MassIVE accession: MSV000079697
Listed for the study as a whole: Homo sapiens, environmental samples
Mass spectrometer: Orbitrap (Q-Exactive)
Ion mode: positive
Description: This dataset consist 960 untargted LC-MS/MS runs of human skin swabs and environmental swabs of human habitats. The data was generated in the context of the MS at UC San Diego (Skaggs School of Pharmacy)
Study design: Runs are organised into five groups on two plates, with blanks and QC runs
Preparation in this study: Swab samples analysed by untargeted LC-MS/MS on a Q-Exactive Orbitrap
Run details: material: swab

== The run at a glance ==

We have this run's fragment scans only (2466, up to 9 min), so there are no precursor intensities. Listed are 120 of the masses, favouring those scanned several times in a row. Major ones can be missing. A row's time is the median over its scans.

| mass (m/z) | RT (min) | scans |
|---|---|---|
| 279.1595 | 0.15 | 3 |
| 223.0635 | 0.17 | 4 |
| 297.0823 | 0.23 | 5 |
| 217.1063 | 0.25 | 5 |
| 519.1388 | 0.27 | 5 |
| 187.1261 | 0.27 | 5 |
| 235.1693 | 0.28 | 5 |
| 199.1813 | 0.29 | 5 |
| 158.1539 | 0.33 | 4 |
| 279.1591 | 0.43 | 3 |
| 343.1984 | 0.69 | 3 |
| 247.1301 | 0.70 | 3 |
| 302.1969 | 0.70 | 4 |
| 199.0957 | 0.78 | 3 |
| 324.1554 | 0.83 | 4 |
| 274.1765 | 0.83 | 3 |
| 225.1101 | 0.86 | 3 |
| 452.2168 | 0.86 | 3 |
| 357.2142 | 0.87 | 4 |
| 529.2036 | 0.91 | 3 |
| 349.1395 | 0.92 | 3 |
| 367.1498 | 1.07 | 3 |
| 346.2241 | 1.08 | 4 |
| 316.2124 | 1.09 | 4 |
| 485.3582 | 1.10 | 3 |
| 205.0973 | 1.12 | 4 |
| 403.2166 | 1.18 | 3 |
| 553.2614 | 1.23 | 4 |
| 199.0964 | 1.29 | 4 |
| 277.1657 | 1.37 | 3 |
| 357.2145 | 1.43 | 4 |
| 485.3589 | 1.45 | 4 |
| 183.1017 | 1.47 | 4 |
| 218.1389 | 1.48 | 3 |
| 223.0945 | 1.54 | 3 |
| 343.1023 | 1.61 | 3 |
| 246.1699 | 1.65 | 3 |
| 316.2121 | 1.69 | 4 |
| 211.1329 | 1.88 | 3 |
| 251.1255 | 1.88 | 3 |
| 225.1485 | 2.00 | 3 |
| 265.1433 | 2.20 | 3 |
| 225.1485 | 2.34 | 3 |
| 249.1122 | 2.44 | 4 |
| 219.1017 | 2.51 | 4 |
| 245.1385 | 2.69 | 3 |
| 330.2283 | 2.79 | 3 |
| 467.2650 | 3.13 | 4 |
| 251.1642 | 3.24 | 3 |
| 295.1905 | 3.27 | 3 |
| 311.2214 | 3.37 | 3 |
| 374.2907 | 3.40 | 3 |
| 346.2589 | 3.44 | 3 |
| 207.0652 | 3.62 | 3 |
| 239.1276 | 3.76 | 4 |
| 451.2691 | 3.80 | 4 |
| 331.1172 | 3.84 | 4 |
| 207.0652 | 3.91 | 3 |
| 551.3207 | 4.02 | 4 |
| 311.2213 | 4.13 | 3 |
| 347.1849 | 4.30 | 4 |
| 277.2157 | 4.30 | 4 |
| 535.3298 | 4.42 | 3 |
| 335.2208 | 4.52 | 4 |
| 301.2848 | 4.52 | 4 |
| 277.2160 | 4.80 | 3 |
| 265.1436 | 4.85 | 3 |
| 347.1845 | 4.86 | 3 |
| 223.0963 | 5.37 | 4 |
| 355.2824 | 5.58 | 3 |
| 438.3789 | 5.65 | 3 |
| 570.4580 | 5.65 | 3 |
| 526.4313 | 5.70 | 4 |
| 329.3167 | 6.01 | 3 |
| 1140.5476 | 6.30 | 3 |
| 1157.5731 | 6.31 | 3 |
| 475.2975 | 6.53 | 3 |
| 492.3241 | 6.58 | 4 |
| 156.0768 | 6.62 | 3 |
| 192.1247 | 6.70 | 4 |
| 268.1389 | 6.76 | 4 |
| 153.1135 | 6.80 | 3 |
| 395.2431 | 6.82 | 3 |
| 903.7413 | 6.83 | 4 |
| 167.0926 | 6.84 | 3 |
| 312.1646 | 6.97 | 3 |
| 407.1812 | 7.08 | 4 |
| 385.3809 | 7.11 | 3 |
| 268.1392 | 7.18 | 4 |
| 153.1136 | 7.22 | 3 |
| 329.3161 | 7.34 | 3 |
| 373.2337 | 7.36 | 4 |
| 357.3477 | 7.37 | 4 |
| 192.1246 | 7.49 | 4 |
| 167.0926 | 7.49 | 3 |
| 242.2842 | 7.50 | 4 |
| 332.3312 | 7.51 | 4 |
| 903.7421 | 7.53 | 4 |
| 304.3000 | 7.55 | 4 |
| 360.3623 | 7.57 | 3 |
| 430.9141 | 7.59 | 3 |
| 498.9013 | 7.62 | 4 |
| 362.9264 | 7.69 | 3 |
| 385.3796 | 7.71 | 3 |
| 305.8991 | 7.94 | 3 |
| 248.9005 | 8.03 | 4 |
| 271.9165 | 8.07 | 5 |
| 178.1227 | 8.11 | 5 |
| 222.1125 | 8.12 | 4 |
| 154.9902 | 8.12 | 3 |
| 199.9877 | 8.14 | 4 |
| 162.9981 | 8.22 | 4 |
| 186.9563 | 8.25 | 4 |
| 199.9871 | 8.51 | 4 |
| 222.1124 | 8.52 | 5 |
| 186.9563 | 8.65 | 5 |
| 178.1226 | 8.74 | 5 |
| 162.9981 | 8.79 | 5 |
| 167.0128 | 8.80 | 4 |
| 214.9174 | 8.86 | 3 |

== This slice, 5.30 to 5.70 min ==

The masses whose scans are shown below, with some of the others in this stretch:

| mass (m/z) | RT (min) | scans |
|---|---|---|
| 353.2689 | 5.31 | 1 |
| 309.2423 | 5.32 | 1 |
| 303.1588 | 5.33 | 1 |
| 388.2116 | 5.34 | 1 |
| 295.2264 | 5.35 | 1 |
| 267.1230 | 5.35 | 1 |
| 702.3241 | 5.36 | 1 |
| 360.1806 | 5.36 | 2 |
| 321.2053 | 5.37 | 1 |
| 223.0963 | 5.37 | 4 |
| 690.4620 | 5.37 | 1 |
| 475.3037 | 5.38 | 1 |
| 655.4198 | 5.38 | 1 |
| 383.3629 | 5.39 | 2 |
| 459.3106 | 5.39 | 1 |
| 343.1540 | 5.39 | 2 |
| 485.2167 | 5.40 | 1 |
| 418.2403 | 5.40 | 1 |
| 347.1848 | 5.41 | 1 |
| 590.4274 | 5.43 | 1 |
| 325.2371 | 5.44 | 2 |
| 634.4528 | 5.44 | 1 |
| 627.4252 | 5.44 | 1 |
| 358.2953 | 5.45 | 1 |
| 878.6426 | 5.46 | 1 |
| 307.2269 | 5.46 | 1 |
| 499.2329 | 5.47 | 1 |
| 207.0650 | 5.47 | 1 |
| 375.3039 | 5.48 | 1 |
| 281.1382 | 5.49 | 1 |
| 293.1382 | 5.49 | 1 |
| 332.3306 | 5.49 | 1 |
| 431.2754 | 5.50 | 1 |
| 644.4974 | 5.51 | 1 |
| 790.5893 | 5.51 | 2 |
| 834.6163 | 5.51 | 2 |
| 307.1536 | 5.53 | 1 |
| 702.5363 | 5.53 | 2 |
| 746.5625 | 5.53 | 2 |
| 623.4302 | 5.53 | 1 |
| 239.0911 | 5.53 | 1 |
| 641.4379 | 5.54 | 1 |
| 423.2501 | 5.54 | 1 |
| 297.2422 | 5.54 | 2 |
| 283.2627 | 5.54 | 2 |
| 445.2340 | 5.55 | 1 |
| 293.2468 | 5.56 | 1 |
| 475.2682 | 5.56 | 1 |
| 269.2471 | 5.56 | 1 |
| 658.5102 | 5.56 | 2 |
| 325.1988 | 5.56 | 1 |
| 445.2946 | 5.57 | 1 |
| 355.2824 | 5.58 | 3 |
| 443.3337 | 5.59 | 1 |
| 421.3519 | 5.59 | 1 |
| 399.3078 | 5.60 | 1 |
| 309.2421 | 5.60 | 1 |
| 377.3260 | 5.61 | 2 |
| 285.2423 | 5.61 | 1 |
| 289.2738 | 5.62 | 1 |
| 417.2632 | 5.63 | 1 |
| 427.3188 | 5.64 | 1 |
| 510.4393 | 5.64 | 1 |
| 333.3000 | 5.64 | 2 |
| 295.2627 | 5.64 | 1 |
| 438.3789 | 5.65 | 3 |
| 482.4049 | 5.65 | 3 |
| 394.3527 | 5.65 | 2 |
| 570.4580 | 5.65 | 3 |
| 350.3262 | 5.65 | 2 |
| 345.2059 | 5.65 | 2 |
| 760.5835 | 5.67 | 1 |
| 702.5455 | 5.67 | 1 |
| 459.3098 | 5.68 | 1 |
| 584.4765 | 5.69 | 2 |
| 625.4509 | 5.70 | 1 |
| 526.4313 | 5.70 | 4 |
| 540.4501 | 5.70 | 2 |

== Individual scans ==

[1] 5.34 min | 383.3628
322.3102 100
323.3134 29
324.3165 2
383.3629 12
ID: Ion C23H47N2O2+, likely [M+H]+ of C23H46N2O2; structure open. Estimated probability 0.97.
Ranked candidates for C23H46N2O2 [M+H]+:
  0.34 CCCCCCCCC=CCCCCCCCC(=O)NCCC[N+](C)(C)[O-]
  0.66 something else
Peaks:
  383.3629 = C23H47N2O2+ precursor
  322.3102 = C21H40NO+ loss of C2H7NO

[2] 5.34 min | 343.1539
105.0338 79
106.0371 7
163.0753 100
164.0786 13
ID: Tentatively Di(propylene glycol) dibenzoate, CC(COCC(C)OC(=O)c1ccccc1)OC(=O)c1ccccc1 (C20H22O5, [M+H]+). Estimated probability 0.61. Likely class: Benzene and substituted derivatives.
Ranked candidates for C20H22O5 [M+H]+:
  0.61 Di(propylene glycol) dibenzoate, CC(COCC(C)OC(=O)c1ccccc1)OC(=O)c1ccccc1
  0.11 2-(2-benzoyloxypropoxy)propyl benzoate, CC(COC(=O)c1ccccc1)OCC(C)OC(=O)c1ccccc1
  0.10 3-(3-benzoyloxypropoxy)propyl benzoate, O=C(OCCCOCCCOC(=O)c1ccccc1)c1ccccc1
  0.09 2-(1-benzoyloxypropan-2-yloxy)propyl benzoate, CC(COC(=O)c1ccccc1)OC(C)COC(=O)c1ccccc1
  0.09 something else
Peaks:
  163.0753 = C10H11O2+
  105.0338 = C7H5O+

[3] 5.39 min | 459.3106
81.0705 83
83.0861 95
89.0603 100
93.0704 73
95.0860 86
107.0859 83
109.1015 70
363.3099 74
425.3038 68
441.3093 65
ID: Tentative composition C28H43O5+. Estimated probability 0.83.
Peaks:
  109.1015 = C8H13+
  107.0859 = C8H11+
  95.0860 = C7H11+
  93.0704 = C7H9+
  83.0861 = C6H11+
  81.0705 = C6H9+

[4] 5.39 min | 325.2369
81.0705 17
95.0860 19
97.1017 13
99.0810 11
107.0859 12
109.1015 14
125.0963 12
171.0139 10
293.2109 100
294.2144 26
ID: Ion C19H33O4+, likely [M+H]+ of C19H32O4; structure open. Estimated probability 0.86. Likely class: Fatty Acyls.
Peaks:
  293.2109 = C18H29O3+ loss of CH4O
  109.1015 = C8H13+
  107.0859 = C8H11+
  99.0810 = C6H11O+
  97.1017 = C7H13+
  95.0860 = C7H11+
  81.0705 = C6H9+

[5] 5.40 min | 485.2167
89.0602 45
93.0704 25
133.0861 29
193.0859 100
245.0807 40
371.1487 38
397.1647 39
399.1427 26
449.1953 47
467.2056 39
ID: Tentative composition C27H33O8+. Estimated probability 0.82.
Peaks:
  467.2056 = C27H31O7+ loss of H2O
  449.1953 = C27H29O6+ loss of 2 H2O
  399.1427 = C22H23O7+ loss of C5H10O
  397.1647 = C23H25O6+ loss of C4H8O2
  371.1487 = C21H23O6+
  245.0807 = C14H13O4+
  193.0859 = C11H13O3+
  93.0704 = C7H9+

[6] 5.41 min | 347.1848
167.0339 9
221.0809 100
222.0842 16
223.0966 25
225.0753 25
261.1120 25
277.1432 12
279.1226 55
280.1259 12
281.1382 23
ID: Ion C20H27O5+, likely [M+H]+ of C20H26O5; structure open. Estimated probability 0.72.
Ranked candidates for C20H26O5 [M+H]+:
  0.44 CC(C)=CCC1=C2OC(C)(C)CC3OC23C(=O)C(C(=O)C(C)C)=C1O
  0.56 something else
Peaks:
  281.1382 = C15H21O5+ loss of C5H6
  279.1226 = C15H19O5+ loss of C5H8
  277.1432 = C16H21O4+ loss of C4H6O
  261.1120 = C15H17O4+ loss of C5H10O
  225.0753 = C11H13O5+
  223.0966 = C12H15O4+
  221.0809 = C12H13O4+
  167.0339 = C8H7O4+

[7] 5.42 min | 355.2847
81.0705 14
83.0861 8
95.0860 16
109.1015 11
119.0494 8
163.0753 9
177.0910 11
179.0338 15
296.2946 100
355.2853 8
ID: The ion is C21H39O4+. Much of the strong signal is not assigned to this ion.

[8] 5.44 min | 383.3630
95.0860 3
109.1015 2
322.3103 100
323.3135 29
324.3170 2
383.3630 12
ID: Ion C23H47N2O2+, likely [M+H]+ of C23H46N2O2; structure open. Estimated probability 0.97.
Ranked candidates for C23H46N2O2 [M+H]+:
  0.34 CCCCCCCCC=CCCCCCCCC(=O)NCCC[N+](C)(C)[O-]
  0.66 something else
Peaks:
  383.3630 = C23H47N2O2+ precursor
  322.3103 = C21H40NO+ loss of C2H7NO

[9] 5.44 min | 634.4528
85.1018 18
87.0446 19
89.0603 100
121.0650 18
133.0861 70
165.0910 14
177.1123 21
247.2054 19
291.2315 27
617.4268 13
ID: Level 3: C33H60O10 | [M+NH4]+ | Nonoxynol-9 or isomer | CCCCCCCCCc1ccc(OCCOCCOCCOCCOCCOCCOCCOCCOCCO)cc1.
Peaks:
  617.4268 = C33H61O10+ loss of NH3
  291.2315 = C19H31O2+
  247.2054 = C17H27O+
  177.1123 = C8H17O4+
  165.0910 = C10H13O2+
  121.0650 = C8H9O+
  89.0603 = C4H9O2+
  87.0446 = C4H7O2+
  85.1018 = C6H13+

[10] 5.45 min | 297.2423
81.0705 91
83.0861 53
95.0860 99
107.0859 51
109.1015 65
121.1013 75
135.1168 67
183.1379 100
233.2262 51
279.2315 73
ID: The ion is C18H33O3+. Estimated probability 1.00.
Peaks:
  279.2315 = C18H31O2+ loss of H2O
  233.2262 = C17H29+ loss of CH2O2 + H2O
  183.1379 = C11H19O2+
  135.1168 = C10H15+
  109.1015 = C8H13+
  107.0859 = C8H11+
  95.0860 = C7H11+
  83.0861 = C6H11+
  81.0705 = C6H9+

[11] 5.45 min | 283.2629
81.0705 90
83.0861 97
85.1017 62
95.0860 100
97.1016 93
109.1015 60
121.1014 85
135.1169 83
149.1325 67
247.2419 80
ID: [M+H]+ of C18H34O2. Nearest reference: FA 18:1; the fit is partial. Belongs to fatty acid.
Peaks:
  247.2419 = C18H31+ loss of 2 H2O
  149.1325 = C11H17+
  135.1169 = C10H15+
  109.1015 = C8H13+
  97.1016 = C7H13+
  95.0860 = C7H11+

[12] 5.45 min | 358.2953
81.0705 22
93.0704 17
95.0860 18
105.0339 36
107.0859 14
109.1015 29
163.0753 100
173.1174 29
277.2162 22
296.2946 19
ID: Tentative composition C20H40NO4+. Estimated probability 0.78.
Peaks:
  296.2946 = C19H38NO+ loss of CH2O3
  277.2162 = C18H29O2+
  173.1174 = C9H17O3+
  163.0753 = C10H11O2+
  109.1015 = C8H13+
  107.0859 = C8H11+
  105.0339 = C7H5O+
  95.0860 = C7H11+
  93.0704 = C7H9+
  81.0705 = C6H9+

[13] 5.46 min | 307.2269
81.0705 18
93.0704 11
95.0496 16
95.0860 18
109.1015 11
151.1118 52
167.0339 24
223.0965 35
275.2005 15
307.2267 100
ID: Elutes with scan 4, and together they fit one molecule, C19H32O4, as [M+H]+ there and [M+H-H2O]+ here. The ion is then C19H31O3+.
Peaks:
  307.2267 = C19H31O3+ precursor
  275.2005 = C18H27O2+ loss of CH4O
  151.1118 = C10H15O+
  109.1015 = C8H13+
  95.0860 = C7H11+
  95.0496 = C6H7O+
  93.0704 = C7H9+
  81.0705 = C6H9+

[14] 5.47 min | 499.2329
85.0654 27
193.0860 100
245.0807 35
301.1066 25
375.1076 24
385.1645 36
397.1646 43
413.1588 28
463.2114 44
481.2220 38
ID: The ion is C28H35O8+. Estimated probability 0.98.
Peaks:
  481.2220 = C28H33O7+ loss of H2O
  463.2114 = C28H31O6+ loss of 2 H2O
  413.1588 = C23H25O7+ loss of C5H10O
  397.1646 = C23H25O6+
  385.1645 = C22H25O6+
  375.1076 = C19H19O8+
  301.1066 = C17H17O5+
  245.0807 = C14H13O4+
  193.0860 = C11H13O3+
  85.0654 = C5H9O+

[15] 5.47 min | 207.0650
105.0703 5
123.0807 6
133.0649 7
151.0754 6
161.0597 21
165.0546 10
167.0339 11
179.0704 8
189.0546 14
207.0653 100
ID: The ion is C11H11O4+. Possibly formed in the source. Estimated probability 0.99.
Peaks:
  207.0653 = C11H11O4+ precursor
  189.0546 = C11H9O3+ loss of H2O
  179.0704 = C10H11O3+ loss of CO
  167.0339 = C8H7O4+ loss of C3H4
  165.0546 = C9H9O3+ loss of C2H2O
  161.0597 = C10H9O2+ loss of CH2O2
  151.0754 = C9H11O2+ loss of C2O2
  133.0649 = C9H9O+ loss of C2H2O3
  105.0703 = C8H9+

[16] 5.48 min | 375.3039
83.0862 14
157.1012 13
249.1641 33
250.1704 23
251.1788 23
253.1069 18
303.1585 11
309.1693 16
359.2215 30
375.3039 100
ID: By mass alone: 157.1012 C12H13+, 83.0862 C6H11+.

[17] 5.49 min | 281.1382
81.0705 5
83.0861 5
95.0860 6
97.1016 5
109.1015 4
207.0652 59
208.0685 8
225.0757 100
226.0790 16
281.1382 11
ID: Ion C15H21O5+, likely [M+H]+ of C15H20O5; structure open. Estimated probability 0.92.
Peaks:
  281.1382 = C15H21O5+ precursor
  225.0757 = C11H13O5+ loss of C4H8
  207.0652 = C11H11O4+ loss of C4H10O
  109.1015 = C8H13+
  97.1016 = C7H13+
  95.0860 = C7H11+
  83.0861 = C6H11+
  81.0705 = C6H9+

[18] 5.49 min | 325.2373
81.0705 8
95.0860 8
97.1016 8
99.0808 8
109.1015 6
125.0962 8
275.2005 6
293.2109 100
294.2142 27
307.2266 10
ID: Ion C19H33O4+, likely [M+H]+ of C19H32O4; structure open. Estimated probability 0.94.
Peaks:
  307.2266 = C19H31O3+ loss of H2O
  293.2109 = C18H29O3+ loss of CH4O
  275.2005 = C18H27O2+
  109.1015 = C8H13+
  99.0808 = C6H11O+
  97.1016 = C7H13+
  95.0860 = C7H11+
  81.0705 = C6H9+

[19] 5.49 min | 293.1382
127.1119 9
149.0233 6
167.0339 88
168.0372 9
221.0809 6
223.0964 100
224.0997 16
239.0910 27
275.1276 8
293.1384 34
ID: The ion is C16H21O5+. Estimated probability 0.98.
Peaks:
  293.1384 = C16H21O5+ precursor
  275.1276 = C16H19O4+ loss of H2O
  239.0910 = C12H15O5+ loss of C4H6
  223.0964 = C12H15O4+ loss of C4H6O
  221.0809 = C12H13O4+ loss of C4H8O
  167.0339 = C8H7O4+
  149.0233 = C8H5O3+
  127.1119 = C8H15O+

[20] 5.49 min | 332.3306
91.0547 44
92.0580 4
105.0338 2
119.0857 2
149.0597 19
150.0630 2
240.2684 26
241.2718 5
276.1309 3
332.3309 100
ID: The ion is C23H42N+. Estimated probability 1.00. Likely class: Benzene and substituted derivatives.
Peaks:
  332.3309 = C23H42N+ precursor
  240.2684 = C16H34N+ loss of C7H8
  119.0857 = C9H11+
  91.0547 = C7H7+

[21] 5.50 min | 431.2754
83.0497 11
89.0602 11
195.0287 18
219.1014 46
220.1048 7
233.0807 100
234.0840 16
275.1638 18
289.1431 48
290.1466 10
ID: By mass alone: 89.0602 C4H9O2+, 83.0497 C5H7O+.

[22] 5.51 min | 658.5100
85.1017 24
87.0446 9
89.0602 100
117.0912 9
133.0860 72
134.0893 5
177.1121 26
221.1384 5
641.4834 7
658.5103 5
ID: Level 3: related to the [M+NH4]+ ion of Polidocanol, CCCCCCCCCCCCOCCOCCOCCOCCOCCOCCOCCOCCOCCO, with +C3H6O (+58.0419 Da). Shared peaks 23, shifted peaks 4. Likely C33H68O11, observed as [M+NH4]+. The scaffold is a hypothesis.
Peaks:
  658.5103 = C33H72NO11+ precursor
  641.4834 = C33H69O11+ loss of NH3
  221.1384 = C10H21O5+
  177.1121 = C8H17O4+
  117.0912 = C6H13O2+
  89.0602 = C4H9O2+
  87.0446 = C4H7O2+
  85.1017 = C6H13+

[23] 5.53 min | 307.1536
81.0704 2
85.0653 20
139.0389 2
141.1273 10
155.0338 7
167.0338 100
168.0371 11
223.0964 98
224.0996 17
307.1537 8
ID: Tentative composition C17H23O5+. Estimated probability 0.51.
Peaks:
  307.1537 = C17H23O5+ precursor
  223.0964 = C12H15O4+ loss of C5H8O
  167.0338 = C8H7O4+
  155.0338 = C7H7O4+
  141.1273 = C9H17O+
  85.0653 = C5H9O+

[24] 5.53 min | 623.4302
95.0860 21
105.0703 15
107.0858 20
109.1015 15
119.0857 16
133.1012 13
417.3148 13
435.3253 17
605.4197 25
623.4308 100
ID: The ion is C39H59O6+. Estimated probability 0.96.
Peaks:
  623.4308 = C39H59O6+ precursor
  605.4197 = C39H57O5+ loss of H2O
  435.3253 = C30H43O2+
  417.3148 = C30H41O+
  119.0857 = C9H11+
  109.1015 = C8H13+
  107.0858 = C8H11+
  105.0703 = C8H9+
  95.0860 = C7H11+

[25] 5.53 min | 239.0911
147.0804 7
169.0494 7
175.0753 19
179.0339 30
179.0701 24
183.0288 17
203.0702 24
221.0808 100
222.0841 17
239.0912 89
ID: The ion is C12H15O5+. Estimated probability 1.00.
Peaks:
  239.0912 = C12H15O5+ precursor
  221.0808 = C12H13O4+ loss of H2O
  203.0702 = C12H11O3+ loss of 2 H2O
  183.0288 = C8H7O5+ loss of C4H8
  179.0701 = C10H11O3+ loss of C2H4O2
  179.0339 = C9H7O4+ loss of C3H8O
  175.0753 = C11H11O2+ loss of CH2O2 + H2O
  169.0494 = C8H9O4+ loss of C4H6O
  147.0804 = C10H11O+ loss of C2H4O4

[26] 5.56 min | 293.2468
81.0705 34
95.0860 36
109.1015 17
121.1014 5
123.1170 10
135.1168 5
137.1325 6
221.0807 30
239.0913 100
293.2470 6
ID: Ion C19H33O2+, likely [M+H]+ of C19H32O2; structure open. Much of the strong signal is not assigned to this ion.

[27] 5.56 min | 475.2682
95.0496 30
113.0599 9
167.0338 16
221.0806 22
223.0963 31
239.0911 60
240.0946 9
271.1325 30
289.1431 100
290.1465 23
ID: By mass alone: 113.0599 C6H9O2+, 95.0496 C6H7O+.

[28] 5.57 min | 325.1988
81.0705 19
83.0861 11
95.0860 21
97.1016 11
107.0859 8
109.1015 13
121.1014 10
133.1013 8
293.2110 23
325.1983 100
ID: Ion C16H30NaO5+, likely [M+Na]+ of C16H30O5; structure open. Another ion of the same compound would help confirm this. Estimated probability 0.91.
Peaks:
  325.1983 = C16H30NaO5+ precursor
  109.1015 = C8H13+
  107.0859 = C8H11+
  97.1016 = C7H13+
  95.0860 = C7H11+
  83.0861 = C6H11+
  81.0705 = C6H9+

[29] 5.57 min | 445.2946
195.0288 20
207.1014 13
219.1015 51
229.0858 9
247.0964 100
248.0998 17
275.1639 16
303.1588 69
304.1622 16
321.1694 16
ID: Formula candidates: C27H41O5+ 0.72. Under C27H41O5+: assigned ions: 321.1694 C18H25O5+, 303.1588 C18H23O4+, 275.1639 C17H23O3+, 247.0964 C14H15O4+, 229.0858 C14H13O3+, 219.1015 C13H15O3+, 207.1014 C12H15O3+, 195.0288 C9H7O5+.

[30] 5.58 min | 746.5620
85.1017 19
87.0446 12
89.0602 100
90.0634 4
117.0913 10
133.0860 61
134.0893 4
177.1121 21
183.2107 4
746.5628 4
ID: Tentatively CCCCCCCCCCCCCOCCOCCOCCOCCOCCOCCOCCOCCOCCOCCOCCOCCO or a related isomer (C37H76O13, [M+NH4]+). Estimated probability 0.51.
Ranked candidates for C37H76O13 [M+NH4]+:
  0.37 CCCCCCCCCCCCCOCCOCCOCCOCCOCCOCCOCCOCCOCCOCCOCCOCCO
  0.04 CC(C)CCCCCCCCCCOCCOCCOCCOCCOCCOCCOCCOCCOCCOCCOCCOCCO
  0.59 something else
Peaks:
  746.5628 = C37H80NO13+ precursor
  177.1121 = C8H17O4+
  117.0913 = C6H13O2+
  89.0602 = C4H9O2+
  87.0446 = C4H7O2+
  85.1017 = C6H13+

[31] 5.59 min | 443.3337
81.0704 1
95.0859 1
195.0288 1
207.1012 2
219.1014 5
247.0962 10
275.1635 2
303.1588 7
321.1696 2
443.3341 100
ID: The ion is C23H48NaO6+. Another ion of the same compound would help confirm this.

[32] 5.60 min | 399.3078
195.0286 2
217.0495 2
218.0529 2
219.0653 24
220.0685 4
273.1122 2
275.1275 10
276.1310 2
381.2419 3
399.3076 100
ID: The ion is C21H44NaO5+. Another ion of the same compound would help confirm this.

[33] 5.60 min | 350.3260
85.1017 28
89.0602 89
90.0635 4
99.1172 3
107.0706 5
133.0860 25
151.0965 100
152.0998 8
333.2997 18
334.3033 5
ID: Tentatively 2-[2-(2-tridecoxyethoxy)ethoxy]ethanol, CCCCCCCCCCCCCOCCOCCOCCO or a related isomer (C19H40O4, [M+NH4]+). Estimated probability 0.57. Likely class: Organooxygen compounds.
Peaks:
  333.2997 = C19H41O4+ loss of NH3
  151.0965 = C6H15O4+
  107.0706 = C4H11O3+
  85.1017 = C6H13+

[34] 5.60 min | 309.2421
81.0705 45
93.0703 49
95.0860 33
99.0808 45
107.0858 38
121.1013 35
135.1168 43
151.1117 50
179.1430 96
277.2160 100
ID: Likely the lipid FA 18:3;O methyl ester (C19H32O3, [M+H]+). Estimated probability 0.74.
Peaks:
  277.2160 = C18H29O2+ loss of CH4O
  179.1430 = C12H19O+
  151.1117 = C10H15O+
  135.1168 = C10H15+
  107.0858 = C8H11+
  99.0808 = C6H11O+
  95.0860 = C7H11+
  93.0703 = C7H9+
  81.0705 = C6H9+

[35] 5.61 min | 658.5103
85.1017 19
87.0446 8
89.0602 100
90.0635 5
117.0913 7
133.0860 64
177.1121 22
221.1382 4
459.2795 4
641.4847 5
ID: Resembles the [M+NH4]+ spectrum of Polidocanol (CCCCCCCCCCCCOCCOCCOCCOCCOCCOCCOCCOCCOCCO, m/z 600.4681); the precursor differs by +C3H6O. 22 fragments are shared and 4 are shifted. Ion C33H72NO11+, neutral C33H68O11. The link is tentative.
Peaks:
  641.4847 = C33H69O11+ loss of NH3
  221.1382 = C10H21O5+
  177.1121 = C8H17O4+
  117.0913 = C6H13O2+
  89.0602 = C4H9O2+
  87.0446 = C4H7O2+
  85.1017 = C6H13+

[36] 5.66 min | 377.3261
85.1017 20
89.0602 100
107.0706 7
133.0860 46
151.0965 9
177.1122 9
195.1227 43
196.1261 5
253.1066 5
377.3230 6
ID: The ion is C21H45O5+. Estimated probability 1.00. Likely class: Organooxygen compounds.
Peaks:
  377.3230 = C21H45O5+ precursor
  195.1227 = C8H19O5+
  151.0965 = C6H15O4+
  107.0706 = C4H11O3+
  85.1017 = C6H13+

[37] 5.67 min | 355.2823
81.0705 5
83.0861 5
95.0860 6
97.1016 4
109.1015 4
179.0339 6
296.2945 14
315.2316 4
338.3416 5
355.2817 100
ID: Elutes with scan 33, and together they fit one molecule, C19H40O4, as [M+NH4]+ there and [M+Na]+ here. Going by this scan only: By mass alone: 109.1015 C8H13+, 97.1016 C7H13+, 95.0860 C7H11+, 83.0861 C6H11+, 81.0705 C6H9+.

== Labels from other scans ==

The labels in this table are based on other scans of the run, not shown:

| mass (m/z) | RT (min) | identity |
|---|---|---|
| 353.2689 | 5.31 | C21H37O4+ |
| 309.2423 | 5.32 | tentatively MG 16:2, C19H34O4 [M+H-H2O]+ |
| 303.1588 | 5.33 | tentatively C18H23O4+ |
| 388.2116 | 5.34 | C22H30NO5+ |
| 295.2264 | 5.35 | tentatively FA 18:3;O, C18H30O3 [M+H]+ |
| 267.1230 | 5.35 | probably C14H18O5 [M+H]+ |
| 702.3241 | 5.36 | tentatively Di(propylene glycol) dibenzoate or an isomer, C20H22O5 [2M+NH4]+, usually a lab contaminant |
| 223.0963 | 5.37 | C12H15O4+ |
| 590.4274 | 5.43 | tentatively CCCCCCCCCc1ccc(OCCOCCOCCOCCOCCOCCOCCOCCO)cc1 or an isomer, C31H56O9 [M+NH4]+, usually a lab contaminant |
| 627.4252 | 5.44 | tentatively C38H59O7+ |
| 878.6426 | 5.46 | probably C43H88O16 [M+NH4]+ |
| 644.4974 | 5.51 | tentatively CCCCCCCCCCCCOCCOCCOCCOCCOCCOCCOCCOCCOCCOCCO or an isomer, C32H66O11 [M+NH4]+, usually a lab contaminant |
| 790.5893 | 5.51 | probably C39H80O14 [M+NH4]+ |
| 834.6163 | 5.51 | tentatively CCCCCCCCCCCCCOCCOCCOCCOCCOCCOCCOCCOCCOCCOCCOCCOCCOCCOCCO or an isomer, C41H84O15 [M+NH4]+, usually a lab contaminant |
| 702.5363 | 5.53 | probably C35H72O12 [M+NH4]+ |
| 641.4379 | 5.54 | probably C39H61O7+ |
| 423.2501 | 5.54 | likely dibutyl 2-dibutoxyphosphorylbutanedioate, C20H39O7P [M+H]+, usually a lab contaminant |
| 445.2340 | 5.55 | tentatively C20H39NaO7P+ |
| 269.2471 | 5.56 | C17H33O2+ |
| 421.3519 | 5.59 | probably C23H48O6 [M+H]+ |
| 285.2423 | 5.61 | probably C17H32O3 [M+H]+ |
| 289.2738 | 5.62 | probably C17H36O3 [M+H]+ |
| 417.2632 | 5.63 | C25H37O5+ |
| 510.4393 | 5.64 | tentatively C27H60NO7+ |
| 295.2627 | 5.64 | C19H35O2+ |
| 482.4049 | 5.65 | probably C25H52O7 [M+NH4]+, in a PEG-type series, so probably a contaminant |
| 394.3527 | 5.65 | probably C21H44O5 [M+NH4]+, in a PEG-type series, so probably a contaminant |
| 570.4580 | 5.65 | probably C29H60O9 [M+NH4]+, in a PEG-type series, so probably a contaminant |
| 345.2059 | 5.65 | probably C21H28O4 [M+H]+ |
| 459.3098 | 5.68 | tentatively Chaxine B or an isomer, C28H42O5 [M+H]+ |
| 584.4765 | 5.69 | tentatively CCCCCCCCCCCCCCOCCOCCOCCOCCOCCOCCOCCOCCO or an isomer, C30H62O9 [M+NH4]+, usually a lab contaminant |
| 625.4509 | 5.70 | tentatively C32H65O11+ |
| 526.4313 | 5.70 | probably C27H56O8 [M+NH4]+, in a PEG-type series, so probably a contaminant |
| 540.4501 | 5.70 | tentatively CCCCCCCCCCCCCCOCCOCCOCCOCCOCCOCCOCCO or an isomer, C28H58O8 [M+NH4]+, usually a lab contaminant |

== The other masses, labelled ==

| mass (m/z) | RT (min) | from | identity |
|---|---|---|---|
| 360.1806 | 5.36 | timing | probably [M+NH4]+ of the molecule that gives 343.1540 (tentatively Di(propylene glycol) dibenzoate), usually a lab contaminant |
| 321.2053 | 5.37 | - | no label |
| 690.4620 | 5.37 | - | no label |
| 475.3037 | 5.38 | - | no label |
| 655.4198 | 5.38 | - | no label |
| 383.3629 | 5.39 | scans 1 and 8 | probably C23H46N2O2 [M+H]+ |
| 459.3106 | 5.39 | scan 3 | tentatively C28H43O5+ |
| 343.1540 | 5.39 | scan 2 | tentatively Di(propylene glycol) dibenzoate, C20H22O5 [M+H]+, usually a lab contaminant |
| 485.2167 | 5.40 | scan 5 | tentatively C27H33O8+ |
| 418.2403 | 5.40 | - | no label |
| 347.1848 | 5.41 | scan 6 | probably C20H26O5 [M+H]+ |
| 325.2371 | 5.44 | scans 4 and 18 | probably C19H32O4 [M+H]+ |
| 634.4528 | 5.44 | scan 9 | tentatively Nonoxynol-9 or an isomer, C33H60O10 [M+NH4]+, usually a lab contaminant |
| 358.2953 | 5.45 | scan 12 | tentatively C20H40NO4+ |
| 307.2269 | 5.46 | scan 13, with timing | probably [M+H-H2O]+ of the molecule that gives 325.2371 (C19H32O4) |
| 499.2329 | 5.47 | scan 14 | C28H35O8+ |
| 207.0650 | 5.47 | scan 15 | C11H11O4+ |
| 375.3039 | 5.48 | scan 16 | no label |
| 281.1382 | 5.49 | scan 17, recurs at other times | probably C15H20O5 [M+H]+ (perhaps background, or a peak's tail) |
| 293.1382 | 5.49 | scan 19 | C16H21O5+ |
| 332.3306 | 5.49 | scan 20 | C23H42N+ |
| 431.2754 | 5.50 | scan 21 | no label |
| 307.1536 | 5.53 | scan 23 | tentatively C17H23O5+ |
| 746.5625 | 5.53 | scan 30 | tentatively CCCCCCCCCCCCCOCCOCCOCCOCCOCCOCCOCCOCCOCCOCCOCCOCCO or an isomer, C37H76O13 [M+NH4]+, usually a lab contaminant |
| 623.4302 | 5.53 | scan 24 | C39H59O6+ |
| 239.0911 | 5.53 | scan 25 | C12H15O5+ |
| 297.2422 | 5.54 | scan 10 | C18H33O3+ |
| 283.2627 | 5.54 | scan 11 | tentatively FA 18:1 or an isomer, C18H34O2 [M+H]+ |
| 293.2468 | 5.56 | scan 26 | probably C19H32O2 [M+H]+ (the spectrum may be mixed) |
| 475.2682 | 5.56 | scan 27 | no label |
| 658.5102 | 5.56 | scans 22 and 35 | probably C33H68O11 [M+NH4]+ |
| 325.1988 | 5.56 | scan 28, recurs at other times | probably C16H30O5 [M+Na]+ (perhaps background, or a peak's tail) |
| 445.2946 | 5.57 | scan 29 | no label |
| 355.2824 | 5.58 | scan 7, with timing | probably C21H39O4+ (the spectrum may be mixed), though it may just be [M+Na]+ of the molecule that gives 350.3262 (tentatively 2-[2-(2-tridecoxyethoxy)ethoxy]ethanol or an isomer), usually a lab contaminant |
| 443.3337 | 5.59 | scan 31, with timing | probably [M+Na]+ of the molecule that gives 421.3519 (C23H48O6) |
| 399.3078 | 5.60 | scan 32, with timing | probably [M+Na]+ of the molecule that gives 394.3527 (C21H44O5), in a PEG-type series, so probably a contaminant |
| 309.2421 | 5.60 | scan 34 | likely FA 18:3;O methyl ester, C19H32O3 [M+H]+ |
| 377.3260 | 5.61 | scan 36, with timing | probably [M+H]+ of the molecule that gives 394.3527 (C21H44O5), in a PEG-type series, so probably a contaminant |
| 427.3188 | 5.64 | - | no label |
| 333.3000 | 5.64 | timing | probably [M+H]+ of the molecule that gives 350.3262 (tentatively 2-[2-(2-tridecoxyethoxy)ethoxy]ethanol or an isomer), usually a lab contaminant |
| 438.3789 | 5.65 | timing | probably [M+NH4]+ of the molecule that gives 421.3519 (C23H48O6) |
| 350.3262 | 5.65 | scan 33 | tentatively 2-[2-(2-tridecoxyethoxy)ethoxy]ethanol or an isomer, C19H40O4 [M+NH4]+, usually a lab contaminant |
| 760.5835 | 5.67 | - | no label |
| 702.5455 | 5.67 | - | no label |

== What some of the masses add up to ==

- At 5.39 min, 2 masses probably come from one molecule, tentatively Di(propylene glycol) dibenzoate (C20H22O5), usually a lab contaminant: 343.1540 [M+H]+ and 360.1806 [M+NH4]+.
- At 5.44 min, 2 masses probably come from one molecule, C19H32O4: 325.2371 [M+H]+ and 307.2269 [M+H-H2O]+.
- At 5.59 min, 3 masses probably come from one molecule, C23H48O6: 421.3519 [M+H]+, 443.3337 [M+Na]+ and 438.3789 [M+NH4]+.
- At 5.65 min, 3 masses probably come from one molecule, C21H44O5, in a PEG-type series, so probably a contaminant: 394.3527 [M+NH4]+, 377.3260 [M+H]+ and 399.3078 [M+Na]+.
- At 5.65 min, 2 masses probably come from one molecule, tentatively 2-[2-(2-tridecoxyethoxy)ethoxy]ethanol or an isomer (C19H40O4), usually a lab contaminant: 350.3262 [M+NH4]+ and 333.3000 [M+H]+.